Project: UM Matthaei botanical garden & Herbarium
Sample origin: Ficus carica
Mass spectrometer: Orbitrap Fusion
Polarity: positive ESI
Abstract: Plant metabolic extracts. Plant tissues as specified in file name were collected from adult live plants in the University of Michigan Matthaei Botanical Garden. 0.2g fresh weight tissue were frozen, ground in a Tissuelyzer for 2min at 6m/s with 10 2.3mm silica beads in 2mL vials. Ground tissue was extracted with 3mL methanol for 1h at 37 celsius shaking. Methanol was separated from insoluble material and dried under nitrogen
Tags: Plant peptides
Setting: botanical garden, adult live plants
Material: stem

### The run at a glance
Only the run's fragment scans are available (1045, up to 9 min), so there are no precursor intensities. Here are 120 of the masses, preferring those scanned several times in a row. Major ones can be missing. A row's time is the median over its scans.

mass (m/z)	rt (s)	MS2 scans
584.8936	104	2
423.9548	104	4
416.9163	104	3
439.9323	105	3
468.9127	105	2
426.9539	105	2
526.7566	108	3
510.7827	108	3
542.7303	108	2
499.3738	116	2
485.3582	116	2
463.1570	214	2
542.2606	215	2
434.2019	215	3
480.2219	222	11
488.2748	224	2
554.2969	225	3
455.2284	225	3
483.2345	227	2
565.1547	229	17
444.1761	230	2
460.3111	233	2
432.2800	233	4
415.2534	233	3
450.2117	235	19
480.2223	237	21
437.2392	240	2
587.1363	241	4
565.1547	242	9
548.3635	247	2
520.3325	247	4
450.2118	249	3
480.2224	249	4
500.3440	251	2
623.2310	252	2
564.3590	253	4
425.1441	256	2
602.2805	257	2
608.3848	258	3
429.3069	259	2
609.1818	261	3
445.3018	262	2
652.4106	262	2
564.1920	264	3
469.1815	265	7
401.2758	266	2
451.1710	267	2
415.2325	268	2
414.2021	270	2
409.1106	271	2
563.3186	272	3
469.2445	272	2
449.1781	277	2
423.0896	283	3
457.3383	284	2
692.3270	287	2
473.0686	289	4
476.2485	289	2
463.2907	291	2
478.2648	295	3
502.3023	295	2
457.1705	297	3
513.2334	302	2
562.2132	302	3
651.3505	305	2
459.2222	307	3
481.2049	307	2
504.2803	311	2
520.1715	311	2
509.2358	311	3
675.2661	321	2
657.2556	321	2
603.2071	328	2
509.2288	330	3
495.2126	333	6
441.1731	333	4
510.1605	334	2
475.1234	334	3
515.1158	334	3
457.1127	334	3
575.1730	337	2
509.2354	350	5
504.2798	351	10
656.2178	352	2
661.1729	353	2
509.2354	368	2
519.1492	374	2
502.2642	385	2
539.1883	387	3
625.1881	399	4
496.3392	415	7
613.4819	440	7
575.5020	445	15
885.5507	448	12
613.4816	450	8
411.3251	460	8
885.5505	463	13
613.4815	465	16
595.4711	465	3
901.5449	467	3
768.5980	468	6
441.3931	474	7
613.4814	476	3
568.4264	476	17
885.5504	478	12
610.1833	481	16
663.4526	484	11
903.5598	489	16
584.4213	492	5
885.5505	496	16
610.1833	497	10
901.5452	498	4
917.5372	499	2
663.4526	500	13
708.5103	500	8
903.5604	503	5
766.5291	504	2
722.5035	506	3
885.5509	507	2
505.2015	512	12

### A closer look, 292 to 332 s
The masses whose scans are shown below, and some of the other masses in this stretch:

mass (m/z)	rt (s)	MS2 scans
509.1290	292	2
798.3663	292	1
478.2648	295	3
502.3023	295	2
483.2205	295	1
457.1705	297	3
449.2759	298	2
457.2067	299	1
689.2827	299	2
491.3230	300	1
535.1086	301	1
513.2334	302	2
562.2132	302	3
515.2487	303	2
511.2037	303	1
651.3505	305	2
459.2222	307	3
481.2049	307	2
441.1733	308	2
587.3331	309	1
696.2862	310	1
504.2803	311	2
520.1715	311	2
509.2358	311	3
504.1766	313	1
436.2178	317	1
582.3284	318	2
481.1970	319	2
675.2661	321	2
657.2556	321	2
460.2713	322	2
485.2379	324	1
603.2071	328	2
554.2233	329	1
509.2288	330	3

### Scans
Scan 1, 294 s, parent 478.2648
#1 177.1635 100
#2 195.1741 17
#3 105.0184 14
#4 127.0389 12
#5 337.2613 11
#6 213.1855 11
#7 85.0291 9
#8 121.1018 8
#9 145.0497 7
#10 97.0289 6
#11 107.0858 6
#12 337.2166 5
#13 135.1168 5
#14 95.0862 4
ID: C22H40NO10+; most likely C22H36O10 as [M+NH4]+. No structure assigned. Confidence 0.98.
Peak assignments: 337.2613 = C20H35NO3+•; 213.1855 = C13H25O2+; 195.1741 = C13H23O+; 177.1635 = C13H21+; 145.0497 = C6H9O4+; 135.1168 = C10H15+; 127.0389 = C6H7O3+; 121.1018 = C9H13+; 107.0858 = C8H11+; 105.0184 = C3H5O4+; 97.0289 = C5H5O2+; 95.0862 = C7H11+; 85.0291 = C4H5O2+

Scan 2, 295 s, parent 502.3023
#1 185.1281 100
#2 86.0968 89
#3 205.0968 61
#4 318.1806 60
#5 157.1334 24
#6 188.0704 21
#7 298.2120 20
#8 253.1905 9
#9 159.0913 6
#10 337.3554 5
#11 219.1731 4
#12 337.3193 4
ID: C26H40N5O5+; most likely C26H39N5O5 as [M+H]+. No structure assigned. Confidence 0.99. Class: Polypeptides.
Peak assignments: 318.1806 = C17H24N3O3+; 298.2120 = C15H28N3O3+; 253.1905 = C14H25N2O2+; 205.0968 = C11H13N2O2+; 188.0704 = C11H10NO2+; 185.1281 = C9H17N2O2+; 159.0913 = C10H11N2+; 157.1334 = C8H17N2O+; 86.0968 = C5H12N+

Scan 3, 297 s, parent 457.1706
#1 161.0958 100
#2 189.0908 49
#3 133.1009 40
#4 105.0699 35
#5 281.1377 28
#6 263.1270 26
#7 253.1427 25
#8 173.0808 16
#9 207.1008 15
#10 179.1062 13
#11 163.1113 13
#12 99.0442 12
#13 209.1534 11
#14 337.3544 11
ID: Ion formula C21H29O11+; adduct and structure open. Confidence 0.96.
Peak assignments: 281.1377 = C15H21O5+; 263.1270 = C15H19O4+; 253.1427 = C14H21O4+; 209.1534 = C13H21O2+; 207.1008 = C12H15O3+; 189.0908 = C12H13O2+; 179.1062 = C11H15O2+; 173.0808 = C8H13O4+; 163.1113 = C11H15O+; 161.0958 = C11H13O+; 133.1009 = C10H13+; 105.0699 = C8H9+; 99.0442 = C5H7O2+

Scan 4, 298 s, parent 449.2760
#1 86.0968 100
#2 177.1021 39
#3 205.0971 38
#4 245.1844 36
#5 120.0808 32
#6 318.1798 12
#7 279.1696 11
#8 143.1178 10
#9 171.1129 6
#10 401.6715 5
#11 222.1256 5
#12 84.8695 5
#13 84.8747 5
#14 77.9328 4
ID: C23H37N4O5+; most likely C23H36N4O5 as [M+H]+. No structure assigned. Confidence 0.98.
Peak assignments: 318.1798 = C17H24N3O3+; 279.1696 = C15H23N2O3+; 205.0971 = C11H13N2O2+; 177.1021 = C10H13N2O+; 171.1129 = C8H15N2O2+; 143.1178 = C7H15N2O+; 120.0808 = C8H10N+; 86.0968 = C5H12N+

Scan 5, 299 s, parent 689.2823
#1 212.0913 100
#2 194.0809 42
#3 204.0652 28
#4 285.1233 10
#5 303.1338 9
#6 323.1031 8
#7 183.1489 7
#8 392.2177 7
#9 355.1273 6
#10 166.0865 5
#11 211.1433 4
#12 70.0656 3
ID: Candidate ion formulas, none certain: C39H42N2NaO8+ 0.15.

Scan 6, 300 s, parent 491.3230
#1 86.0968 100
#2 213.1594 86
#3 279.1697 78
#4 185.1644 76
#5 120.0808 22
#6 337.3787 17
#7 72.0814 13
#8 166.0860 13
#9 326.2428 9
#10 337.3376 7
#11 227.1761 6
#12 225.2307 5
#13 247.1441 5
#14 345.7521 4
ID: Tentatively CC(C)CC(N)C(=O)NC(CC(C)C)C(=O)NC(C(=O)NC(Cc1ccccc1)C(=O)O)C(C)C or a related isomer (C26H42N4O5, [M+H]+). Confidence 0.53.
Peak assignments: 326.2428 = C17H32N3O3+; 279.1697 = C15H23N2O3+; 247.1441 = C14H19N2O2+; 227.1761 = C12H23N2O2+; 213.1594 = C11H21N2O2+; 185.1644 = C10H21N2O+; 166.0860 = C9H12NO2+; 120.0808 = C8H10N+; 86.0968 = C5H12N+; 72.0814 = C4H10N+

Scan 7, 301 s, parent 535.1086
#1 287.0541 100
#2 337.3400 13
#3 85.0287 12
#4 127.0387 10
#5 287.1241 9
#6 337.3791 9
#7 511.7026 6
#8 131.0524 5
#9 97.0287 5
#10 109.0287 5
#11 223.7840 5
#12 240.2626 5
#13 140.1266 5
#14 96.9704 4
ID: C24H23O14+; most likely C24H22O14 as [M+H]+. No structure assigned. This scan alone may not settle the call. Confidence 0.93.
Peak assignments: 287.0541 = C15H11O6+; 127.0387 = C6H7O3+; 109.0287 = C6H5O2+; 97.0287 = C5H5O2+; 85.0287 = C4H5O2+

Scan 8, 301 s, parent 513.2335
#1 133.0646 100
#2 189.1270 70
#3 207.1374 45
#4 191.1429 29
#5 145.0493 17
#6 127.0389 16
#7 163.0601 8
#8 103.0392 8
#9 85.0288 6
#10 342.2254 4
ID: Ion formula C25H37O11+; adduct and structure open. Confidence 0.97.
Ranked candidates for C25H38O12 [M+H-H2O]+: CC1=CC(=O)CC(C)(C)C1(O)C=CC(C)OC1OC(COC(=O)CC(C)(O)CC(=O)O)C(O)C(O)C1O (0.12); other (0.88)
Peak assignments: 207.1374 = C13H19O2+; 191.1429 = C13H19O+; 189.1270 = C13H17O+; 163.0601 = C6H11O5+; 145.0493 = C6H9O4+; 133.0646 = C9H9O+; 127.0389 = C6H7O3+; 103.0392 = C4H7O3+; 85.0288 = C4H5O2+

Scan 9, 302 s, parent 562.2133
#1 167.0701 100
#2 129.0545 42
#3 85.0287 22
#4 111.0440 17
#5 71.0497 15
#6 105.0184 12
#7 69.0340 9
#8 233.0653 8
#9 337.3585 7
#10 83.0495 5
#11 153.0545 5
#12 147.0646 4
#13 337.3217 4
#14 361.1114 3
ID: C24H36NO14+ fits the precursor's mass; [M+NH4]+ of C24H32O14. Structure not assigned.
Peak assignments: 233.0653 = C9H13O7+; 167.0701 = C9H11O3+; 153.0545 = C8H9O3+; 129.0545 = C6H9O3+; 111.0440 = C6H7O2+; 105.0184 = C3H5O4+; 85.0287 = C4H5O2+; 83.0495 = C5H7O+; 71.0497 = C4H7O+; 69.0340 = C4H5O+

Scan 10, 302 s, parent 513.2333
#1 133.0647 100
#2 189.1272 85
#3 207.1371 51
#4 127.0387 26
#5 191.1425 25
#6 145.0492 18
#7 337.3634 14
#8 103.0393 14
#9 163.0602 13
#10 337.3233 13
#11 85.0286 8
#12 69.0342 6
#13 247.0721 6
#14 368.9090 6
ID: Ion formula C25H37O11+; adduct and structure open. Confidence 0.97.
Ranked candidates for C25H38O12 [M+H-H2O]+: CC1=CC(=O)CC(C)(C)C1(O)C=CC(C)OC1OC(COC(=O)CC(C)(O)CC(=O)O)C(O)C(O)C1O (0.12); other (0.88)
Peak assignments: 207.1371 = C13H19O2+; 191.1425 = C13H19O+; 189.1272 = C13H17O+; 163.0602 = C6H11O5+; 145.0492 = C6H9O4+; 133.0647 = C9H9O+; 127.0387 = C6H7O3+; 103.0393 = C4H7O3+; 85.0286 = C4H5O2+; 69.0342 = C4H5O+

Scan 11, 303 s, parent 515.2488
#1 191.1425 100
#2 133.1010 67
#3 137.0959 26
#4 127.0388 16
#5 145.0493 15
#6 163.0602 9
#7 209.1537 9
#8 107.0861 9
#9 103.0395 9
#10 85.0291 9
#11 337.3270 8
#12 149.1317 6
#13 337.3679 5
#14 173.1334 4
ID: C25H39O11+; most likely C25H38O11 as [M+H]+. No structure assigned. Confidence 0.85.
Ranked candidates for C25H38O11 [M+H]+: CC1=CC(=O)CC(C)(C)C1C=CC(C)OC1OC(COC(=O)CC(C)(O)CC(=O)O)C(O)C(O)C1O (in silico) (0.09); CC1=CC(=O)CC(C)(C)C1C=CC(C)OC1OC(CO)C(O)C(OC(=O)CC(C)(O)CC(=O)O)C1O (in silico) (0.07); other (0.84)
Peak assignments: 209.1537 = C13H21O2+; 191.1425 = C13H19O+; 173.1334 = C13H17+; 163.0602 = C6H11O5+; 149.1317 = C11H17+; 145.0493 = C6H9O4+; 137.0959 = C9H13O+; 133.1010 = C10H13+; 127.0388 = C6H7O3+; 107.0861 = C8H11+; 103.0395 = C4H7O3+; 85.0291 = C4H5O2+

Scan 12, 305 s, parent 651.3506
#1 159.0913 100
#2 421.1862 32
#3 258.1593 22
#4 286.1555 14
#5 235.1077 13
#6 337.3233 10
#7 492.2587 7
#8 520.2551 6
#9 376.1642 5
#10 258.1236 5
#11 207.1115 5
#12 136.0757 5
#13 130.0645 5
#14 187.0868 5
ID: C34H47N6O7+; most likely C34H46N6O7 as [M+H]+. No structure assigned. Confidence 0.97.
Peak assignments: 520.2551 = C28H34N5O5+; 492.2587 = C27H34N5O4+; 421.1862 = C23H25N4O4+; 286.1555 = C16H20N3O2+; 258.1593 = C15H20N3O+; 258.1236 = C14H16N3O2+; 235.1077 = C12H15N2O3+; 187.0868 = C11H11N2O+; 159.0913 = C10H11N2+; 136.0757 = C8H10NO+; 130.0645 = C9H8N+

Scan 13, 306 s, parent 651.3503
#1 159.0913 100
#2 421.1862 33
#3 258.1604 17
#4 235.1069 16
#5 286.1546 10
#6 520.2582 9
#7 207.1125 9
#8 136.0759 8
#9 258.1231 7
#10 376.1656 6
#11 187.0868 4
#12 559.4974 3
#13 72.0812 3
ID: C34H47N6O7+; most likely C34H46N6O7 as [M+H]+. No structure assigned. Confidence 0.98.
Peak assignments: 520.2582 = C33H34N3O3+; 421.1862 = C23H25N4O4+; 376.1656 = C22H22N3O3+; 286.1546 = C16H20N3O2+; 258.1604 = C15H20N3O+; 258.1231 = C14H16N3O2+; 235.1069 = C12H15N2O3+; 207.1125 = C11H15N2O2+; 159.0913 = C10H11N2+; 136.0759 = C8H10NO+

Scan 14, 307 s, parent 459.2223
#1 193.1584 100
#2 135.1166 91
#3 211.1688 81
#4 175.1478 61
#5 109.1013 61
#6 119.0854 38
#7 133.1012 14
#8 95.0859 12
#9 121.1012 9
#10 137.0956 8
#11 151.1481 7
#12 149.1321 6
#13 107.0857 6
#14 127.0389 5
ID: Tentatively CC1=CC(=O)CC(C)(C)C1CCC(C)OC1OC(COC(=O)CC(=O)O)C(O)C(O)C1O or a related isomer (C22H34O10, [M+H]+). Confidence 0.70. Class: Fatty Acyls.
Peak assignments: 211.1688 = C13H23O2+; 193.1584 = C13H21O+; 175.1478 = C13H19+; 151.1481 = C11H19+; 149.1321 = C11H17+; 137.0956 = C9H13O+; 135.1166 = C10H15+; 133.1012 = C10H13+; 127.0389 = C6H7O3+; 121.1012 = C9H13+; 119.0854 = C9H11+; 109.1013 = C8H13+; 107.0857 = C8H11+; 95.0859 = C7H11+

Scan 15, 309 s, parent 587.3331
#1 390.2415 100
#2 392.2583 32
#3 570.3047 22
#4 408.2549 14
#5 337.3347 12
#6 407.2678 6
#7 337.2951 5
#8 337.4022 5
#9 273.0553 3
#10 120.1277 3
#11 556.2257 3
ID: Candidate ion formulas, none certain: C32H47N2O8+ 0.80. Top candidate: [M+NH4]+ of C32H43NO8. Assuming C32H47N2O8+: fragments: 570.3047 C32H44NO8+, 408.2549 C26H34NO3+, 407.2678 C26H35N2O2+, 392.2583 C26H34NO2+, 390.2415 C26H32NO2+.

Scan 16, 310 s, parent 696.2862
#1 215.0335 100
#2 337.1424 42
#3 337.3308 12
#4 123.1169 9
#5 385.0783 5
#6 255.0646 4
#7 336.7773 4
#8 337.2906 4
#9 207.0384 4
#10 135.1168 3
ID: Tentative composition C33H46NO15+. This scan alone may not settle the call. Confidence 0.64.
Peak assignments: 337.1424 = C21H21O4+; 255.0646 = C15H11O4+; 215.0335 = C12H7O4+; 123.1169 = C9H15+

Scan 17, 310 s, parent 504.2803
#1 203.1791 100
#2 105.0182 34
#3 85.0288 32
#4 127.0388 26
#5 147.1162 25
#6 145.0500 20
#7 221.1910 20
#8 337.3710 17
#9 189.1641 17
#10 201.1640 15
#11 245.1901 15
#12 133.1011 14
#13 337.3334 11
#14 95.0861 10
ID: C24H42NO10+; most likely C24H38O10 as [M+NH4]+. No structure assigned. Confidence 0.93.
Peak assignments: 245.1901 = C17H25O+; 221.1910 = C15H25O+; 203.1791 = C15H23+; 201.1640 = C15H21+; 189.1641 = C14H21+; 147.1162 = C11H15+; 145.0500 = C6H9O4+; 133.1011 = C10H13+; 127.0388 = C6H7O3+; 105.0182 = C3H5O4+; 95.0861 = C7H11+; 85.0288 = C4H5O2+

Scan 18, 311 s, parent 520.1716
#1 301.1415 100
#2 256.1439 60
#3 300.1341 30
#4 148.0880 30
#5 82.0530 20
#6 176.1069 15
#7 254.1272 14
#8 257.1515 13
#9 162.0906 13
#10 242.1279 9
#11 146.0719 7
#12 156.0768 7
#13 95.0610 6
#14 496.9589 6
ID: By mass alone: 156.0768 C6H10N3O2+, 95.0610 C5H7N2+. Candidate ion formulas, none certain: C27H26N3O8+ 0.14.

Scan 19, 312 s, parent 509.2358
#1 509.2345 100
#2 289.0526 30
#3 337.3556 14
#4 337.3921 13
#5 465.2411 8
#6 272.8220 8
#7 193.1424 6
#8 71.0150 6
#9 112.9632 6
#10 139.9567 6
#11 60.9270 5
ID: Comes out with scan 17, and together they fit one molecule, C24H38O10, as [M+NH4]+ there and [M+Na]+ here. That would make the ion C24H38NaO10+.

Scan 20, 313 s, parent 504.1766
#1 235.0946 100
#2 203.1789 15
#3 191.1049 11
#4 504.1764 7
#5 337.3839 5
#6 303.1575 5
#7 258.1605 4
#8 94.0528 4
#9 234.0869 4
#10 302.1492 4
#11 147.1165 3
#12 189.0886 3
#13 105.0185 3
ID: Candidate ion formulas, none certain: C27H26N3O7+ 0.35.

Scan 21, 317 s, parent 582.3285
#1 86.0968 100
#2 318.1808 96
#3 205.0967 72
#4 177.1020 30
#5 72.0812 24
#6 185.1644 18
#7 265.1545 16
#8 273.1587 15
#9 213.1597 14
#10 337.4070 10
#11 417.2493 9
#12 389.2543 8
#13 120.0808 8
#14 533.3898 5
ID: C31H44N5O6+; most likely C31H43N5O6 as [M+H]+. No structure assigned. Confidence 0.98.
Ranked candidates for C31H43N5O6 [M+H]+: CCC(C)C(NC(=O)C(Cc1ccccc1)NC(=O)CN)C(=O)NC(C(=O)NC(Cc1ccccc1)C(=O)O)C(C)C (in silico) (0.20); other (0.80)
Peak assignments: 417.2493 = C22H33N4O4+; 389.2543 = C21H33N4O3+; 318.1808 = C17H24N3O3+; 265.1545 = C14H21N2O3+; 213.1597 = C11H21N2O2+; 205.0967 = C11H13N2O2+; 185.1644 = C10H21N2O+; 177.1020 = C10H13N2O+; 120.0808 = C8H10N+; 86.0968 = C5H12N+; 72.0812 = C4H10N+

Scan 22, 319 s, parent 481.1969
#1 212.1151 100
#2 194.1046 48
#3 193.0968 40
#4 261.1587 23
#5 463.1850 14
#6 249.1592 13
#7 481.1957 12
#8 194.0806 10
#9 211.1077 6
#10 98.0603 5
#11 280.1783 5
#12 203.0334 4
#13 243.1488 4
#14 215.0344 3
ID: C26H29N2O7+; most likely C26H28N2O7 as [M+H]+. No structure assigned. This scan alone may not settle the call. Confidence 0.72.
Peak assignments: 481.1957 = C26H29N2O7+ precursor; 463.1850 = C26H27N2O6+ loss of H2O; 261.1587 = C15H21N2O2+; 249.1592 = C14H21N2O2+; 243.1488 = C15H19N2O+; 212.1151 = C10H16N2O3+•; 211.1077 = C10H15N2O3+; 203.0334 = C11H7O4+; 194.1046 = C10H14N2O2+•; 194.0806 = C10H12NO3+; 193.0968 = C10H13N2O2+; 98.0603 = C5H8NO+

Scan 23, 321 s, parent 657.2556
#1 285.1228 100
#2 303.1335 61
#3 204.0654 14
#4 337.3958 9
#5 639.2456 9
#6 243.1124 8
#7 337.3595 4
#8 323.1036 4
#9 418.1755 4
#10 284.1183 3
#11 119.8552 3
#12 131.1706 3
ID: Candidate ion formulas, none certain: C35H37N4O9+ 0.28.

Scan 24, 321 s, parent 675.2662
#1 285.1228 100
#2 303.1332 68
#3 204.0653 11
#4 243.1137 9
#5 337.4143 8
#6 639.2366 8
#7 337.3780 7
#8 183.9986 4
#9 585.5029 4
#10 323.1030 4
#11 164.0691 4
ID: C35H39N4O10+; most likely C35H38N4O10 as [M+H]+. No structure assigned. This scan alone may not settle the call. Confidence 0.85.
Peak assignments: 323.1030 = C18H15N2O4+; 303.1332 = C16H19N2O4+; 285.1228 = C16H17N2O3+; 243.1137 = C14H15N2O2+; 204.0653 = C11H10NO3+

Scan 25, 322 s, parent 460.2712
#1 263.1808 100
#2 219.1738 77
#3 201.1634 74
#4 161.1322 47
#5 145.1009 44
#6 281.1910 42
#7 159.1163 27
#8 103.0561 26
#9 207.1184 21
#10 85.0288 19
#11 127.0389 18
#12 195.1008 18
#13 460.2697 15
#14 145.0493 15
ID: By mass alone: 161.1322 C12H17+, 159.1163 C12H15+, 145.1009 C11H13+, 127.0389 C6H7O3+, 85.0288 C4H5O2+.

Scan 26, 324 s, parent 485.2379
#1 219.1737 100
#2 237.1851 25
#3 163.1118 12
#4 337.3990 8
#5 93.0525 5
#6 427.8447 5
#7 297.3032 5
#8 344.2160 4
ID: Tentative composition C24H37O10+. Confidence 0.74.
Peak assignments: 237.1851 = C15H25O2+; 219.1737 = C15H23O+; 163.1118 = C11H15O+

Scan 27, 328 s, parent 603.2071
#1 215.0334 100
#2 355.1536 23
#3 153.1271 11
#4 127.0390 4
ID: Tentative composition C30H35O13+. Confidence 0.78.
Peak assignments: 355.1536 = C21H23O5+; 215.0334 = C12H7O4+; 153.1271 = C10H17O+

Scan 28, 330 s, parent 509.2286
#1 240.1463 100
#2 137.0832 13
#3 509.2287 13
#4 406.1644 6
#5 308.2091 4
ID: Candidate ion formulas, none certain: C28H33N2O7+ 0.23.

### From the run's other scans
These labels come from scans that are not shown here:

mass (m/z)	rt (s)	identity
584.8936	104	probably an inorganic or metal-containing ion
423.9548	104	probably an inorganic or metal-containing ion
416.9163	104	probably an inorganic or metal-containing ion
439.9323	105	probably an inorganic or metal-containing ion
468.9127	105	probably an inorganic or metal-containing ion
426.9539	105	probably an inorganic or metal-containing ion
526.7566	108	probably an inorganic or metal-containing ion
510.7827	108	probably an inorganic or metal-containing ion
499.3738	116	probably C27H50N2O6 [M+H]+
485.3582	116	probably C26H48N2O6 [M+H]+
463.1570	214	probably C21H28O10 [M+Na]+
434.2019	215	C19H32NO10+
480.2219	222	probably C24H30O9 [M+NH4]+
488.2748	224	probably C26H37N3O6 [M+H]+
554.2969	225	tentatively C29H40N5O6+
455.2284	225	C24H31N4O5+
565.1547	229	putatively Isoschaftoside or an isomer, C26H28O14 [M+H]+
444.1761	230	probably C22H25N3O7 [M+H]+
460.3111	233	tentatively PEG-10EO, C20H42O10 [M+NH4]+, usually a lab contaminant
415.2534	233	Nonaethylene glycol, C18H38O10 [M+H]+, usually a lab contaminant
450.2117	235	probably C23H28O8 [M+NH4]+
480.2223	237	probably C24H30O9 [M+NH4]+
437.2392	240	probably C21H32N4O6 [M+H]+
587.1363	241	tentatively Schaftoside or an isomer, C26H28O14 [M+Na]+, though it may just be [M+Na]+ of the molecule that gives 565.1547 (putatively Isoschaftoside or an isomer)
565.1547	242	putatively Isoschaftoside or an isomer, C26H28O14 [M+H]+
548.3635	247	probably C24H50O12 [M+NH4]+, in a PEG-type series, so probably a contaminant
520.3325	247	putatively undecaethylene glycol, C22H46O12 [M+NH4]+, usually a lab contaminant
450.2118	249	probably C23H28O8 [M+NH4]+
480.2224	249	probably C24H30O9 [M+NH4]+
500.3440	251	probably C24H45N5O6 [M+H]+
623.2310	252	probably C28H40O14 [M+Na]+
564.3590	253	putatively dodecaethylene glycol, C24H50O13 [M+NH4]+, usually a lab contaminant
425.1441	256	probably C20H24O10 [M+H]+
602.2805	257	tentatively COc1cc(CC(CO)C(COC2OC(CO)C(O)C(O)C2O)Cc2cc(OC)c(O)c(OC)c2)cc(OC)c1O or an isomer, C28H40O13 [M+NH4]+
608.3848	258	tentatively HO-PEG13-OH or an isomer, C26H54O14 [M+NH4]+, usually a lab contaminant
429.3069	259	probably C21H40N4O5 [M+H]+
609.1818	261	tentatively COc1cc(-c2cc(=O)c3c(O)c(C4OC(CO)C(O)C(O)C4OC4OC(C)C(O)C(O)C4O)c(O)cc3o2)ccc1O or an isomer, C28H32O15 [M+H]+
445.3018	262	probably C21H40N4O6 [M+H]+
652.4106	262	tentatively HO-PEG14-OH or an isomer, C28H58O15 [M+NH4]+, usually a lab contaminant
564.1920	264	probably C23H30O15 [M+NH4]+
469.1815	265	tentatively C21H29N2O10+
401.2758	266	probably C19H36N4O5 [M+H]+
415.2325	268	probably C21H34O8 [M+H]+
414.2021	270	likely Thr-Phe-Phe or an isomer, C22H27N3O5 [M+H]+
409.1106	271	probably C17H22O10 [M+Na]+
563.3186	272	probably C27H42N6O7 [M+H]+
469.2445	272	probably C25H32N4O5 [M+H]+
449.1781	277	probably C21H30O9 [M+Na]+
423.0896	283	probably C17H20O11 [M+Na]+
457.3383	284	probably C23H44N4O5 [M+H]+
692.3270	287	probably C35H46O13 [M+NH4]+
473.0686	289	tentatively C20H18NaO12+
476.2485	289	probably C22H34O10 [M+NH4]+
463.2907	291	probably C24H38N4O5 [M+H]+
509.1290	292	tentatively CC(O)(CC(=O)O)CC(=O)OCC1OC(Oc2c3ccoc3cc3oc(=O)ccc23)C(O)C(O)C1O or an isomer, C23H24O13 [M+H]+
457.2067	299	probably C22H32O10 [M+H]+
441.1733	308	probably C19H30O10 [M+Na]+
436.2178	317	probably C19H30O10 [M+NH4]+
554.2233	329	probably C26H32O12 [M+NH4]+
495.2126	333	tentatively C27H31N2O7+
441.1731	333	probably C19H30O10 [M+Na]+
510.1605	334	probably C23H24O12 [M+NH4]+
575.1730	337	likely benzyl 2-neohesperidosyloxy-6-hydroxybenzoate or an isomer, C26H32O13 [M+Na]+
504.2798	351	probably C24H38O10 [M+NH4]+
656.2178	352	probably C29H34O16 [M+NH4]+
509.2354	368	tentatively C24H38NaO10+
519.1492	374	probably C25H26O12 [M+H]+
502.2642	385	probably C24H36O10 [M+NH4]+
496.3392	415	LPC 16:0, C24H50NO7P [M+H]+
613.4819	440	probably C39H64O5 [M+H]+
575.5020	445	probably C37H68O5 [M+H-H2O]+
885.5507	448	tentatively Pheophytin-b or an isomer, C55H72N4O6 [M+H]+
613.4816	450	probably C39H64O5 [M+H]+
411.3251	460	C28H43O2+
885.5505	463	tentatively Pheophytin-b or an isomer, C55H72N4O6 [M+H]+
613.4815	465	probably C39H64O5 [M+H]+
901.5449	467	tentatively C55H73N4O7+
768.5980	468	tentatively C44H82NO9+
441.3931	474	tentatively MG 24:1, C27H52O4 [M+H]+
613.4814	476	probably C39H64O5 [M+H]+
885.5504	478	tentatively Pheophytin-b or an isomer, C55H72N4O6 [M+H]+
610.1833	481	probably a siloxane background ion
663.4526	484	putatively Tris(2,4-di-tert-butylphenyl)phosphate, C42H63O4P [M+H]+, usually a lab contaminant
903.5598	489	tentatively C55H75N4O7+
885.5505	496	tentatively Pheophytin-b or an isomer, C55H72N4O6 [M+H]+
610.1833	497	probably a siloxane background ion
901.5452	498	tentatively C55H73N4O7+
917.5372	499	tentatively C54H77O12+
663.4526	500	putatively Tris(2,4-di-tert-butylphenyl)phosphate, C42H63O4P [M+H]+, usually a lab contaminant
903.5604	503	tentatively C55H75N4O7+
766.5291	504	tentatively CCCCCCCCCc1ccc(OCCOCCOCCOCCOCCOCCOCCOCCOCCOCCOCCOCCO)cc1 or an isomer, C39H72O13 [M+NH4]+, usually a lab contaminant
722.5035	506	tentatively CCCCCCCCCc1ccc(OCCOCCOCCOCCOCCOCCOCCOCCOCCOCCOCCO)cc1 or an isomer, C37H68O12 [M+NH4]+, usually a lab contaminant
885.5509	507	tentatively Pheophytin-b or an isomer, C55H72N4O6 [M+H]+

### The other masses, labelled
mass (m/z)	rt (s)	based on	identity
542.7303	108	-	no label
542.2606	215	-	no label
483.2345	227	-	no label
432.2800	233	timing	probably [M+NH4]+ of the molecule that gives 415.2534 (Nonaethylene glycol), usually a lab contaminant
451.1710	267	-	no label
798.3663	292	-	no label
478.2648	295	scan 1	probably C22H36O10 [M+NH4]+
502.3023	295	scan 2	probably C26H39N5O5 [M+H]+
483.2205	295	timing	probably [M+Na]+ of the molecule that gives 478.2648 (C22H36O10)
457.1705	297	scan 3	C21H29O11+
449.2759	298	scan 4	probably C23H36N4O5 [M+H]+
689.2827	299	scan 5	no label
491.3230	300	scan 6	tentatively CC(C)CC(N)C(=O)NC(CC(C)C)C(=O)NC(C(=O)NC(Cc1ccccc1)C(=O)O)C(C)C or an isomer, C26H42N4O5 [M+H]+
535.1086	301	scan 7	probably C24H22O14 [M+H]+
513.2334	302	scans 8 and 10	C25H37O11+
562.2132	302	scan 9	probably C24H32O14 [M+NH4]+
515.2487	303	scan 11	probably C25H38O11 [M+H]+
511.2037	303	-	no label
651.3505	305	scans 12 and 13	probably C34H46N6O7 [M+H]+
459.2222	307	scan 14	tentatively CC1=CC(=O)CC(C)(C)C1CCC(C)OC1OC(COC(=O)CC(=O)O)C(O)C(O)C1O or an isomer, C22H34O10 [M+H]+
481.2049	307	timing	probably [M+Na]+ of the molecule that gives 459.2222 (C22H34O10)
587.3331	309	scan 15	no label
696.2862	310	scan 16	tentatively C33H46NO15+
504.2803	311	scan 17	probably C24H38O10 [M+NH4]+
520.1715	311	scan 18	no label
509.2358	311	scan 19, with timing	probably [M+Na]+ of the molecule that gives 504.2803 (C24H38O10)
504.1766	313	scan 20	no label
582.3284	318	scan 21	probably C31H43N5O6 [M+H]+
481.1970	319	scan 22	probably C26H28N2O7 [M+H]+
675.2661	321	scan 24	probably C35H38N4O10 [M+H]+
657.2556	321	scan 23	no label
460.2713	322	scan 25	no label
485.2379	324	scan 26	tentatively C24H37O10+
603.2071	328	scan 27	tentatively C30H35O13+
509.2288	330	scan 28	no label
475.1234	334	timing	probably [M+H-H2O]+ of the molecule that gives 510.1605 (C23H24O12)
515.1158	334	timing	probably [M+Na]+ of the molecule that gives 510.1605 (C23H24O12)
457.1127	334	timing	probably [M+H-2H2O]+ of the molecule that gives 510.1605 (C23H24O12)
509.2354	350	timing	probably [M+Na]+ of the molecule that gives 504.2798 (C24H38O10)
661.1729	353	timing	probably [M+Na]+ of the molecule that gives 656.2178 (C29H34O16)
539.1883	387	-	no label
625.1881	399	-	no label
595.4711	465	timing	probably [M+H-H2O]+ of the molecule that gives 613.4815 (C39H64O5)
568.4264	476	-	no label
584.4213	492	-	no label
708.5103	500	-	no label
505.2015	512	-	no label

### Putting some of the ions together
- At 233 s, 2 masses probably come from one molecule, Nonaethylene glycol (C18H38O10), usually a lab contaminant: 415.2534 [M+H]+ and 432.2800 [M+NH4]+.
- At 295 s, 2 masses probably come from one molecule, C22H36O10: 478.2648 [M+NH4]+ and 483.2205 [M+Na]+.
- At 307 s, 2 masses probably come from one molecule, tentatively CC1=CC(=O)CC(C)(C)C1CCC(C)OC1OC(COC(=O)CC(=O)O)C(O)C(O)C1O or an isomer (C22H34O10): 459.2222 [M+H]+ and 481.2049 [M+Na]+.
- At 311 s, 2 masses probably come from one molecule, C24H38O10: 504.2803 [M+NH4]+ and 509.2358 [M+Na]+.
- At 334 s, 4 masses probably come from one molecule, C23H24O12: 510.1605 [M+NH4]+, 515.1158 [M+Na]+, 475.1234 [M+H-H2O]+ and 457.1127 [M+H-2H2O]+.
- At 351 s, 2 masses probably come from one molecule, C24H38O10: 504.2798 [M+NH4]+ and 509.2354 [M+Na]+.
- At 352 s, 2 masses probably come from one molecule, C29H34O16: 656.2178 [M+NH4]+ and 661.1729 [M+Na]+.
- At 465 s, 2 masses probably come from one molecule, C39H64O5: 613.4815 [M+H]+ and 595.4711 [M+H-H2O]+.